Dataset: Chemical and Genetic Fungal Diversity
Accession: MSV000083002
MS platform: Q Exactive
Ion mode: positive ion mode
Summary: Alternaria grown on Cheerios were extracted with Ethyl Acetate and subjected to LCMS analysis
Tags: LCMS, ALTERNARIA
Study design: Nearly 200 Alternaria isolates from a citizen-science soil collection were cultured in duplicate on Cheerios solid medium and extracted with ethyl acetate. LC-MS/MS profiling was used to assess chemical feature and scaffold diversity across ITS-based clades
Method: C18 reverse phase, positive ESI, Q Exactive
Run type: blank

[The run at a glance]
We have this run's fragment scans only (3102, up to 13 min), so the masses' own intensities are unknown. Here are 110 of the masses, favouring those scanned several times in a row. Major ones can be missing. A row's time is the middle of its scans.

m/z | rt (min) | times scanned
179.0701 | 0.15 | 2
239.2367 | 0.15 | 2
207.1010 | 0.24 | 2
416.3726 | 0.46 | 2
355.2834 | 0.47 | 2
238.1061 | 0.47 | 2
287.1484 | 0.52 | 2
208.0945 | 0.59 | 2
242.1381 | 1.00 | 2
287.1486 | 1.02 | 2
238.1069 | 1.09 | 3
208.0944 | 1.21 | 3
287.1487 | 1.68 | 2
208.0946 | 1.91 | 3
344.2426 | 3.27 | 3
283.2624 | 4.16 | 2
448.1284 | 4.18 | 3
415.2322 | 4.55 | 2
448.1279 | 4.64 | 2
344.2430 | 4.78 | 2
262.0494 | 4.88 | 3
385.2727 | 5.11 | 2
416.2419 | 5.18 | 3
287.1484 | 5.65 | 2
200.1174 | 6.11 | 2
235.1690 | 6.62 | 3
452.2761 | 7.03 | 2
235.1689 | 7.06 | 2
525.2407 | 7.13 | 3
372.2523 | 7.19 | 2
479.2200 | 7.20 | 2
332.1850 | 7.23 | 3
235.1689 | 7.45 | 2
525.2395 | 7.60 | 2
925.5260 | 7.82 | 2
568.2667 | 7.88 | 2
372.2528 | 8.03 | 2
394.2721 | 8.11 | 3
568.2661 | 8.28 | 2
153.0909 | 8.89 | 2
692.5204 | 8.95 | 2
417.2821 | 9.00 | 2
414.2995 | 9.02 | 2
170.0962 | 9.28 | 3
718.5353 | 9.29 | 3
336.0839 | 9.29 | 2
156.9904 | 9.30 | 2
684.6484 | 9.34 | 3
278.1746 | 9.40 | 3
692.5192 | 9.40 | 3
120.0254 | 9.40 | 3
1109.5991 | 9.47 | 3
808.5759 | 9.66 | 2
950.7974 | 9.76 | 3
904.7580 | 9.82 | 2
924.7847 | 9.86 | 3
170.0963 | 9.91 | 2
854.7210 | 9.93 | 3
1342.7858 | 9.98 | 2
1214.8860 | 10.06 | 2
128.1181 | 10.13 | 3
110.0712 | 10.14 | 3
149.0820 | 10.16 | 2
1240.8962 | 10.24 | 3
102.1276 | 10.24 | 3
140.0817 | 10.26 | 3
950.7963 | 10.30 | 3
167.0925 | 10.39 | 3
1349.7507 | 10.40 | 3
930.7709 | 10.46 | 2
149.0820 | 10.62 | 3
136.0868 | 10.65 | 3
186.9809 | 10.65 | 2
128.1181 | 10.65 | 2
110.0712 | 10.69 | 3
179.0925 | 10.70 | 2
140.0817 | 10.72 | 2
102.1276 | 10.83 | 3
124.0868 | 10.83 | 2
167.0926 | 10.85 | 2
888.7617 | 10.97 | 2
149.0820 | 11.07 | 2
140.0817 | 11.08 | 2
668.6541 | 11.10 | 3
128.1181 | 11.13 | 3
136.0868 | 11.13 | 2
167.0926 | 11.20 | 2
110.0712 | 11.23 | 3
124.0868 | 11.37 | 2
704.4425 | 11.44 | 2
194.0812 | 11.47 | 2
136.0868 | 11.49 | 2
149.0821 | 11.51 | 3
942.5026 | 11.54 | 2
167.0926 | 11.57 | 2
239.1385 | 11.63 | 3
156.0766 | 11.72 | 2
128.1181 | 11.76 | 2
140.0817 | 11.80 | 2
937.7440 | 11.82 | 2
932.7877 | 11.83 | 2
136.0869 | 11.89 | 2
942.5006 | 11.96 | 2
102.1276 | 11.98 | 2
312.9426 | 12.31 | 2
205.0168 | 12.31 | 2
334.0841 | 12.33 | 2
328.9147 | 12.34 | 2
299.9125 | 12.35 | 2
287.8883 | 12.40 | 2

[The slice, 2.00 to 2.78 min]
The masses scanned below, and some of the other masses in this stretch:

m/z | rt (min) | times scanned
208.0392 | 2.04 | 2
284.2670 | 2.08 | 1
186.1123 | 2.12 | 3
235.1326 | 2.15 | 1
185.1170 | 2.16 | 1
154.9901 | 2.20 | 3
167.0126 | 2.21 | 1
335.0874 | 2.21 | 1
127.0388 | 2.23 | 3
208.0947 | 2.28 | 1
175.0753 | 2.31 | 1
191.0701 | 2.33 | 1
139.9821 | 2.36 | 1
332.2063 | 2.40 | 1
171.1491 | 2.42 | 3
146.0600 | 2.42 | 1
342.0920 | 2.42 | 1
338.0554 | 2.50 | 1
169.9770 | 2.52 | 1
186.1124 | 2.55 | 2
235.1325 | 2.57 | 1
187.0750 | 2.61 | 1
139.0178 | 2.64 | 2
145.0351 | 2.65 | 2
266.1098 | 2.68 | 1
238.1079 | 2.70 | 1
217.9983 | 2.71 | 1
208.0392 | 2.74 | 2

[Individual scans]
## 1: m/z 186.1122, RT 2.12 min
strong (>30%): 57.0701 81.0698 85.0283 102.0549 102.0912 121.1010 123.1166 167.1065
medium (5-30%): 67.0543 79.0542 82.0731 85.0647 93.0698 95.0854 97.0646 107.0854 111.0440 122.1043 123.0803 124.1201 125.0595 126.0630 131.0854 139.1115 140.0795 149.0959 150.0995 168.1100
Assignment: Likely formula C9H15NO3 ([M+H]+, ion C9H16NO3+). A better scan would help confirm this.
Peaks:
m/z 57.0701 C4H9+
m/z 67.0543 C5H7+
m/z 79.0542 C6H7+
m/z 81.0698 C6H9+
m/z 85.0283 C4H5O2+
m/z 85.0647 C5H9O+
m/z 93.0698 C7H9+ (loss of C2H7NO3)
m/z 95.0854 C7H11+ (loss of C2H5NO3)
m/z 97.0646 C6H9O+ (loss of C3H7NO2)
m/z 102.0549 C4H8NO2+ (loss of C5H8O)
m/z 102.0912 C5H12NO+ (loss of C4H4O2)
m/z 107.0854 C8H11+ (loss of CH5NO3)
m/z 111.0440 C6H7O2+ (loss of C3H9NO)
m/z 123.0803 C8H11O+ (loss of CH5NO2)
m/z 125.0595 C7H9O2+ (loss of C2H7NO)
Candidates for C9H15NO3 [M+H]+, with the chance of each:
CC(=O)CC(=O)NC(=O)CC(C)C (in silico): 0.06
2-methyl-N-(3-oxobutanoyl)butanamide, CCC(C)C(=O)NC(=O)CC(C)=O: 0.05
N-(3-oxobutanoyl)pentanamide, CCCCC(=O)NC(=O)CC(C)=O: 0.04
other: 0.85

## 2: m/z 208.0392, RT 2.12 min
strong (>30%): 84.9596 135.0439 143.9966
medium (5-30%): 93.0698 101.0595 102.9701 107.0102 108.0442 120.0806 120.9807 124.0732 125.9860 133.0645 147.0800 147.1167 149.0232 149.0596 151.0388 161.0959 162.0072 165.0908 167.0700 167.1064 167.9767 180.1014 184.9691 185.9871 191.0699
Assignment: Likely inorganic or metal-containing ion. A better scan would help confirm this.

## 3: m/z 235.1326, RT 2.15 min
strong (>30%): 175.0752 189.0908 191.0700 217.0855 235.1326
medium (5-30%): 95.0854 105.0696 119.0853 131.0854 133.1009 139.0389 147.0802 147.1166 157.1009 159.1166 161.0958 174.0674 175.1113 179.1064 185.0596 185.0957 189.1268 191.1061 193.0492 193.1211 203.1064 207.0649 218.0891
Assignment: The ion is C14H19O3+. Class: Pyrans.
Peaks:
m/z 95.0854 C7H11+
m/z 105.0696 C8H9+
m/z 119.0853 C9H11+
m/z 131.0854 C10H11+
m/z 133.1009 C10H13+
m/z 139.0389 C7H7O3+ (loss of C7H12)
m/z 147.0802 C10H11O+ (loss of C4H8O2)
m/z 147.1166 C11H15+ (loss of C3H4O3)
m/z 157.1009 C12H13+ (loss of C2H6O3)
m/z 159.1166 C12H15+ (loss of C2H4O3)
m/z 161.0958 C11H13O+ (loss of C3H6O2)
m/z 174.0674 C11H10O2+•
m/z 175.0752 C11H11O2+ (loss of C3H8O)
m/z 175.1113 C12H15O+ (loss of C2H4O2)
m/z 179.1064 C11H15O2+ (loss of C3H4O)
m/z 185.0957 C13H13O+
m/z 189.0908 C12H13O2+ (loss of C2H6O)
m/z 189.1268 C13H17O+ (loss of CH2O2)
m/z 191.0700 C11H11O3+ (loss of C3H8)
m/z 191.1061 C12H15O2+ (loss of C2H4O)
m/z 193.1211 C12H17O2+ (loss of C2H2O)
m/z 203.1064 C13H15O2+ (loss of CH4O)
m/z 235.1326 C14H19O3+ (precursor)
Candidates for C14H18O3 [M+H]+, with the chance of each:
Phomenin B, CC=C(C)C=C(C)c1cc(OC)c(C)c(=O)o1: 0.11
CC=C(C)C=C(C)c1oc(=O)cc(OC)c1C: 0.07
other: 0.82

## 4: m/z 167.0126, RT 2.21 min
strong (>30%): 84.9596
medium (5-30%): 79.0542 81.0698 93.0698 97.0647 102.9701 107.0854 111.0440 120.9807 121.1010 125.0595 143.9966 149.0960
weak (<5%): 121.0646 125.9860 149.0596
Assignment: Reads as calcium adduct ion (CaC5H7N2O2+). A better scan would help confirm this.

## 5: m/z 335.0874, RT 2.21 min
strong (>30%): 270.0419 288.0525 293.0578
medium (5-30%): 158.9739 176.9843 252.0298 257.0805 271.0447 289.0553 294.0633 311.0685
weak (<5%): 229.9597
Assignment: Reads as calcium adduct ion (CaC11H21NO8+).

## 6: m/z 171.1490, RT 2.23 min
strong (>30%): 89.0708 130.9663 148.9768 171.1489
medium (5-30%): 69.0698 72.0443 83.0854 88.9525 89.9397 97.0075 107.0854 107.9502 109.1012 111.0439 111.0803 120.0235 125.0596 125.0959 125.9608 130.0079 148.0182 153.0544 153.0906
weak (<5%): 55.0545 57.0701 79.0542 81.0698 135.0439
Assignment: Best ion formula, uncertain: C9H19N2O+. Much of the strong signal is not assigned to this ion.

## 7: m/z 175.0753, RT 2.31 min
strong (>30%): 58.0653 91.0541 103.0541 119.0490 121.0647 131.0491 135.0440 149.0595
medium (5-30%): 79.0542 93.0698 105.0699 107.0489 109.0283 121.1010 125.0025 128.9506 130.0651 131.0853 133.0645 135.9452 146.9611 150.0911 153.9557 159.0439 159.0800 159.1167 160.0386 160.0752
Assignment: Best ion formula, uncertain: C11H11O2+.
Peaks:
m/z 79.0542 C6H7+ (loss of C5H4O2)
m/z 91.0541 C7H7+ (loss of C4H4O2)
m/z 93.0698 C7H9+ (loss of C4H2O2)
m/z 103.0541 C8H7+ (loss of C3H4O2)
m/z 105.0699 C8H9+ (loss of C3H2O2)
m/z 107.0489 C7H7O+ (loss of C4H4O)
m/z 109.0283 C6H5O2+ (loss of C5H6)
m/z 119.0490 C8H7O+ (loss of C3H4O)
m/z 121.0647 C8H9O+ (loss of C3H2O)
m/z 131.0491 C9H7O+ (loss of C2H4O)
m/z 131.0853 C10H11+ (loss of CO2)
m/z 133.0645 C9H9O+ (loss of C2H2O)
m/z 135.0440 C8H7O2+ (loss of C3H4)
m/z 149.0595 C9H9O2+ (loss of C2H2)
m/z 159.0439 C10H7O2+ (loss of CH4)

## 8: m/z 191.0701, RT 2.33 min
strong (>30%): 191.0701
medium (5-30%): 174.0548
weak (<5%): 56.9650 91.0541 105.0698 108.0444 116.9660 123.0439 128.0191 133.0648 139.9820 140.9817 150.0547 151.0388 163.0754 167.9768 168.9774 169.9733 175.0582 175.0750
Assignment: The ion is C11H11O3+. A better scan would help confirm this.

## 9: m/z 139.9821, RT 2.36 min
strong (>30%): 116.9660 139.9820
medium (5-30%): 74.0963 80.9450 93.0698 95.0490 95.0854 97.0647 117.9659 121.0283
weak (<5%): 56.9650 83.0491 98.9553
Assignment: No annotation.

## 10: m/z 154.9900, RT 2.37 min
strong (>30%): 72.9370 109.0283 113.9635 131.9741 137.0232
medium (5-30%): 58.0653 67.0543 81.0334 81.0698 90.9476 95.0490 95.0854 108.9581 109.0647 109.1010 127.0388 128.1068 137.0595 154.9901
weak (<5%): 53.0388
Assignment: Reads as iron adduct ion (FeC4H7N2O+).

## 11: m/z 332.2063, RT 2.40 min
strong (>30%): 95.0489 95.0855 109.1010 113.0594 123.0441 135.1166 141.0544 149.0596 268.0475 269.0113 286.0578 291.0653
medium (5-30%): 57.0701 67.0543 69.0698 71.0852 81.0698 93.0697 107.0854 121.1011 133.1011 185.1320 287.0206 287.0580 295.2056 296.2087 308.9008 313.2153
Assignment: Likely formula C16H26O6 ([M+NH4]+, ion C16H30NO6+). A better scan would help confirm this.
Peaks:
m/z 57.0701 C4H9+
m/z 67.0543 C5H7+
m/z 69.0698 C5H9+
m/z 71.0852 C5H11+
m/z 81.0698 C6H9+
m/z 93.0697 C7H9+
m/z 95.0489 C6H7O+
m/z 95.0855 C7H11+
m/z 107.0854 C8H11+
m/z 109.1010 C8H13+
m/z 113.0594 C6H9O2+
m/z 121.1011 C9H13+
m/z 123.0441 C7H7O2+
m/z 133.1011 C10H13+
m/z 135.1166 C10H15+
m/z 141.0544 C7H9O3+
m/z 149.0596 C9H9O2+
m/z 185.1320 C14H17+

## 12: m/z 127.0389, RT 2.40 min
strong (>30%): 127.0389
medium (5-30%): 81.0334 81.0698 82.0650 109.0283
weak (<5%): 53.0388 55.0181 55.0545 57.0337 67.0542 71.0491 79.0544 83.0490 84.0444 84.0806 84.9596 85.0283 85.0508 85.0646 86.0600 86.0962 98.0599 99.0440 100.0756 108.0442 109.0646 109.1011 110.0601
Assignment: Mass differences fit H2O to 109.0283, CO to 99.0440, C2H2O to 85.0283, CH2O2 to 81.0334. By mass alone: 109.0283 C6H5O2+, 99.0440 C5H7O2+, 85.0283 C4H5O2+, 83.0490 C5H7O+, 81.0334 C5H5O+, 79.0544 C6H7+, 71.0491 C4H7O+, 67.0542 C5H7+, 57.0337 C3H5O+, 55.0545 C4H7+, 55.0181 C3H3O+, 53.0388 C4H5+.

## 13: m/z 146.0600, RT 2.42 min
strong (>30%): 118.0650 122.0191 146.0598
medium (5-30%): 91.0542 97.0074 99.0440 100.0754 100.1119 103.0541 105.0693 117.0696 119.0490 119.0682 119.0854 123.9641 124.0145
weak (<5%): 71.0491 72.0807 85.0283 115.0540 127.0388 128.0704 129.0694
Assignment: Best ion formula, uncertain: C9H8NO+.

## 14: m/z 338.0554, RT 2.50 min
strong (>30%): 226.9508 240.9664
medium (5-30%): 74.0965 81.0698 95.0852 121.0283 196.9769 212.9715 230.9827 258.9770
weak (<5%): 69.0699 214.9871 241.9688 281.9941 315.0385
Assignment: Likely inorganic or metal-containing ion.

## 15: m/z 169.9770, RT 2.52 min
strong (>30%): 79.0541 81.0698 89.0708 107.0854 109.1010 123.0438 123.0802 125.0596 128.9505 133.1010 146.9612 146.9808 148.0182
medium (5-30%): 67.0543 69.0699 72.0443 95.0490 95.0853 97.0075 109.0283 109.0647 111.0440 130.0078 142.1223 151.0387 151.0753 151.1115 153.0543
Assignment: No annotation.

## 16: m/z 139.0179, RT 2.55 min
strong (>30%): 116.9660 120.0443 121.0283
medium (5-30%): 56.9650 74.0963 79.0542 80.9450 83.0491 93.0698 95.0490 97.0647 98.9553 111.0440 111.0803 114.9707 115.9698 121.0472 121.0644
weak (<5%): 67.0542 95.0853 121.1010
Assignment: Unassigned.

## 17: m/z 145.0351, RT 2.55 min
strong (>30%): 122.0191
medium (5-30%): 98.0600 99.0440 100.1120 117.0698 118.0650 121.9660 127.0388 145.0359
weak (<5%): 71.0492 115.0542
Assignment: By mass alone: 99.0440 C5H7O2+.

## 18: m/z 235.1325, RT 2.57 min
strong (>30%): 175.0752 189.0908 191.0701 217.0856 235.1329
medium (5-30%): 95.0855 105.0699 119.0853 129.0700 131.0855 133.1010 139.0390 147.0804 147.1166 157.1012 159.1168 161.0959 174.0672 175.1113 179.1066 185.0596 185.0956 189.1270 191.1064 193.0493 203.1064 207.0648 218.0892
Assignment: The ion is C14H19O3+. Class: Pyrans.
Peaks:
m/z 95.0855 C7H11+
m/z 105.0699 C8H9+
m/z 119.0853 C9H11+
m/z 129.0700 C10H9+
m/z 131.0855 C10H11+
m/z 133.1010 C10H13+
m/z 139.0390 C7H7O3+ (loss of C7H12)
m/z 147.0804 C10H11O+ (loss of C4H8O2)
m/z 147.1166 C11H15+ (loss of C3H4O3)
m/z 157.1012 C12H13+ (loss of C2H6O3)
m/z 159.1168 C12H15+ (loss of C2H4O3)
m/z 161.0959 C11H13O+ (loss of C3H6O2)
m/z 174.0672 C11H10O2+•
m/z 175.0752 C11H11O2+ (loss of C3H8O)
m/z 175.1113 C12H15O+ (loss of C2H4O2)
m/z 179.1066 C11H15O2+ (loss of C3H4O)
m/z 185.0956 C13H13O+
m/z 189.0908 C12H13O2+ (loss of C2H6O)
m/z 189.1270 C13H17O+ (loss of CH2O2)
m/z 191.0701 C11H11O3+ (loss of C3H8)
m/z 191.1064 C12H15O2+ (loss of C2H4O)
m/z 203.1064 C13H15O2+ (loss of CH4O)
m/z 235.1329 C14H19O3+ (precursor)
Candidates for C14H18O3 [M+H]+, with the chance of each:
Phomenin B, CC=C(C)C=C(C)c1cc(OC)c(C)c(=O)o1: 0.11
CC=C(C)C=C(C)c1oc(=O)cc(OC)c1C: 0.07
other: 0.82

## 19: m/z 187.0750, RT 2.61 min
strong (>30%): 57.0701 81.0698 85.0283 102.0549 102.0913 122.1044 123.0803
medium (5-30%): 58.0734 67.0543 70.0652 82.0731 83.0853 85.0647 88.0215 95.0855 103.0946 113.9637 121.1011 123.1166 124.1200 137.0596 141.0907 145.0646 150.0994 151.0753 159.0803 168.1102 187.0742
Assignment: Best ion formula, uncertain: C12H11O2+.

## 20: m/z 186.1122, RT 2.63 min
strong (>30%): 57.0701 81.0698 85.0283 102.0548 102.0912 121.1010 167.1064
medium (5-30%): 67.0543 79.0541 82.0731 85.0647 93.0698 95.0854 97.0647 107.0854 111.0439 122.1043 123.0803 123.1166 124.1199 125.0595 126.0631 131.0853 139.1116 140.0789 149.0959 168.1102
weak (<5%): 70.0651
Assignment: Likely formula C9H15NO3 ([M+H]+, ion C9H16NO3+).
Peaks:
m/z 57.0701 C4H9+
m/z 67.0543 C5H7+
m/z 70.0651 C4H8N+
m/z 79.0541 C6H7+
m/z 81.0698 C6H9+
m/z 85.0283 C4H5O2+
m/z 85.0647 C5H9O+
m/z 93.0698 C7H9+ (loss of C2H7NO3)
m/z 95.0854 C7H11+ (loss of C2H5NO3)
m/z 97.0647 C6H9O+ (loss of C3H7NO2)
m/z 102.0548 C4H8NO2+ (loss of C5H8O)
m/z 102.0912 C5H12NO+ (loss of C4H4O2)
m/z 107.0854 C8H11+ (loss of CH5NO3)
m/z 111.0439 C6H7O2+ (loss of C3H9NO)
m/z 123.0803 C8H11O+ (loss of CH5NO2)
m/z 125.0595 C7H9O2+ (loss of C2H7NO)
Candidates for C9H15NO3 [M+H]+, with the chance of each:
CC(=O)CC(=O)NC(=O)CC(C)C (in silico): 0.07
2-methyl-N-(3-oxobutanoyl)butanamide, CCC(C)C(=O)NC(=O)CC(C)=O: 0.06
N-(3-oxobutanoyl)pentanamide, CCCCC(=O)NC(=O)CC(C)=O: 0.04
other: 0.83

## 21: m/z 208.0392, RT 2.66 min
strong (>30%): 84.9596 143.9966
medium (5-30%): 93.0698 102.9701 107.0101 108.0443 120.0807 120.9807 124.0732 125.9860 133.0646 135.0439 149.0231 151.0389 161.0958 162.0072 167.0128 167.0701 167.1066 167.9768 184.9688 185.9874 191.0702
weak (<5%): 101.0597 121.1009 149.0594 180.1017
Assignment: Reads as calcium adduct ion (CaC7H10N3O2+).

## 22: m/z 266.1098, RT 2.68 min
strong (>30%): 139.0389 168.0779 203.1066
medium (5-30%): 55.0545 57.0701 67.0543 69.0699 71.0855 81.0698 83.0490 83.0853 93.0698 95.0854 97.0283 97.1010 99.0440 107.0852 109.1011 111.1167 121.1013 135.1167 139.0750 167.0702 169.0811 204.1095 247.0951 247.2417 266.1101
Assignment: Likely formula C14H16O5 ([M+H]+, ion C14H17O5+). What was isolated is the M+1 isotope of that ion.

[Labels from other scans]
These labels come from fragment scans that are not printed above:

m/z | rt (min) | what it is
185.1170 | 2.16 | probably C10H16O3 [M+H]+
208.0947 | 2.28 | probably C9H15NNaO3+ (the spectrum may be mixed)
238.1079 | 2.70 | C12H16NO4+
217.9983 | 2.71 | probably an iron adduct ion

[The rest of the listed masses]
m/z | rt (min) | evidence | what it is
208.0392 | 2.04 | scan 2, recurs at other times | probably an inorganic or metal-containing ion (perhaps background, or a peak's tail)
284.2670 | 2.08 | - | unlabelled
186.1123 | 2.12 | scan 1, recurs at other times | probably C9H15NO3 [M+H]+ (perhaps background, or a peak's tail)
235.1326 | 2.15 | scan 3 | C14H19O3+
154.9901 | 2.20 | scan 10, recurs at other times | probably an iron adduct ion (perhaps background, or a peak's tail)
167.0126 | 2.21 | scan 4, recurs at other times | probably a calcium adduct ion (perhaps background, or a peak's tail)
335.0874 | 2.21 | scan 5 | probably a calcium adduct ion
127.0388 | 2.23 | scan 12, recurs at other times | unlabelled (perhaps background, or a peak's tail)
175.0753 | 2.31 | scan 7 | tentatively C11H11O2+
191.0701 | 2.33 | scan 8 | probably C11H11O3+
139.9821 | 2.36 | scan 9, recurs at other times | unlabelled (perhaps background, or a peak's tail)
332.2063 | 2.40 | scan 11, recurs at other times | probably C16H26O6 [M+NH4]+ (perhaps background, or a peak's tail)
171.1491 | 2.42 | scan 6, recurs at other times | tentatively C9H19N2O+ (the spectrum may be mixed) (perhaps background, or a peak's tail)
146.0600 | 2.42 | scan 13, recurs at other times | tentatively C9H8NO+ (perhaps background, or a peak's tail)
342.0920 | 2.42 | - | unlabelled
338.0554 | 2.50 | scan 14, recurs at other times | probably an inorganic or metal-containing ion (perhaps background, or a peak's tail)
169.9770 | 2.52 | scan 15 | unlabelled
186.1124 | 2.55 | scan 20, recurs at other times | probably C9H15NO3 [M+H]+ (perhaps background, or a peak's tail)
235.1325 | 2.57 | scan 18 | C14H19O3+
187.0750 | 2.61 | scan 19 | tentatively C12H11O2+
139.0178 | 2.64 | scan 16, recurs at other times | unlabelled (perhaps background, or a peak's tail)
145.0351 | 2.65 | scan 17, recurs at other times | unlabelled (perhaps background, or a peak's tail)
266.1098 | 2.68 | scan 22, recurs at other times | perhaps an isotope peak of C14H17O5+ (perhaps background, or a peak's tail)
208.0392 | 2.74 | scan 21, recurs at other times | probably a calcium adduct ion (perhaps background, or a peak's tail)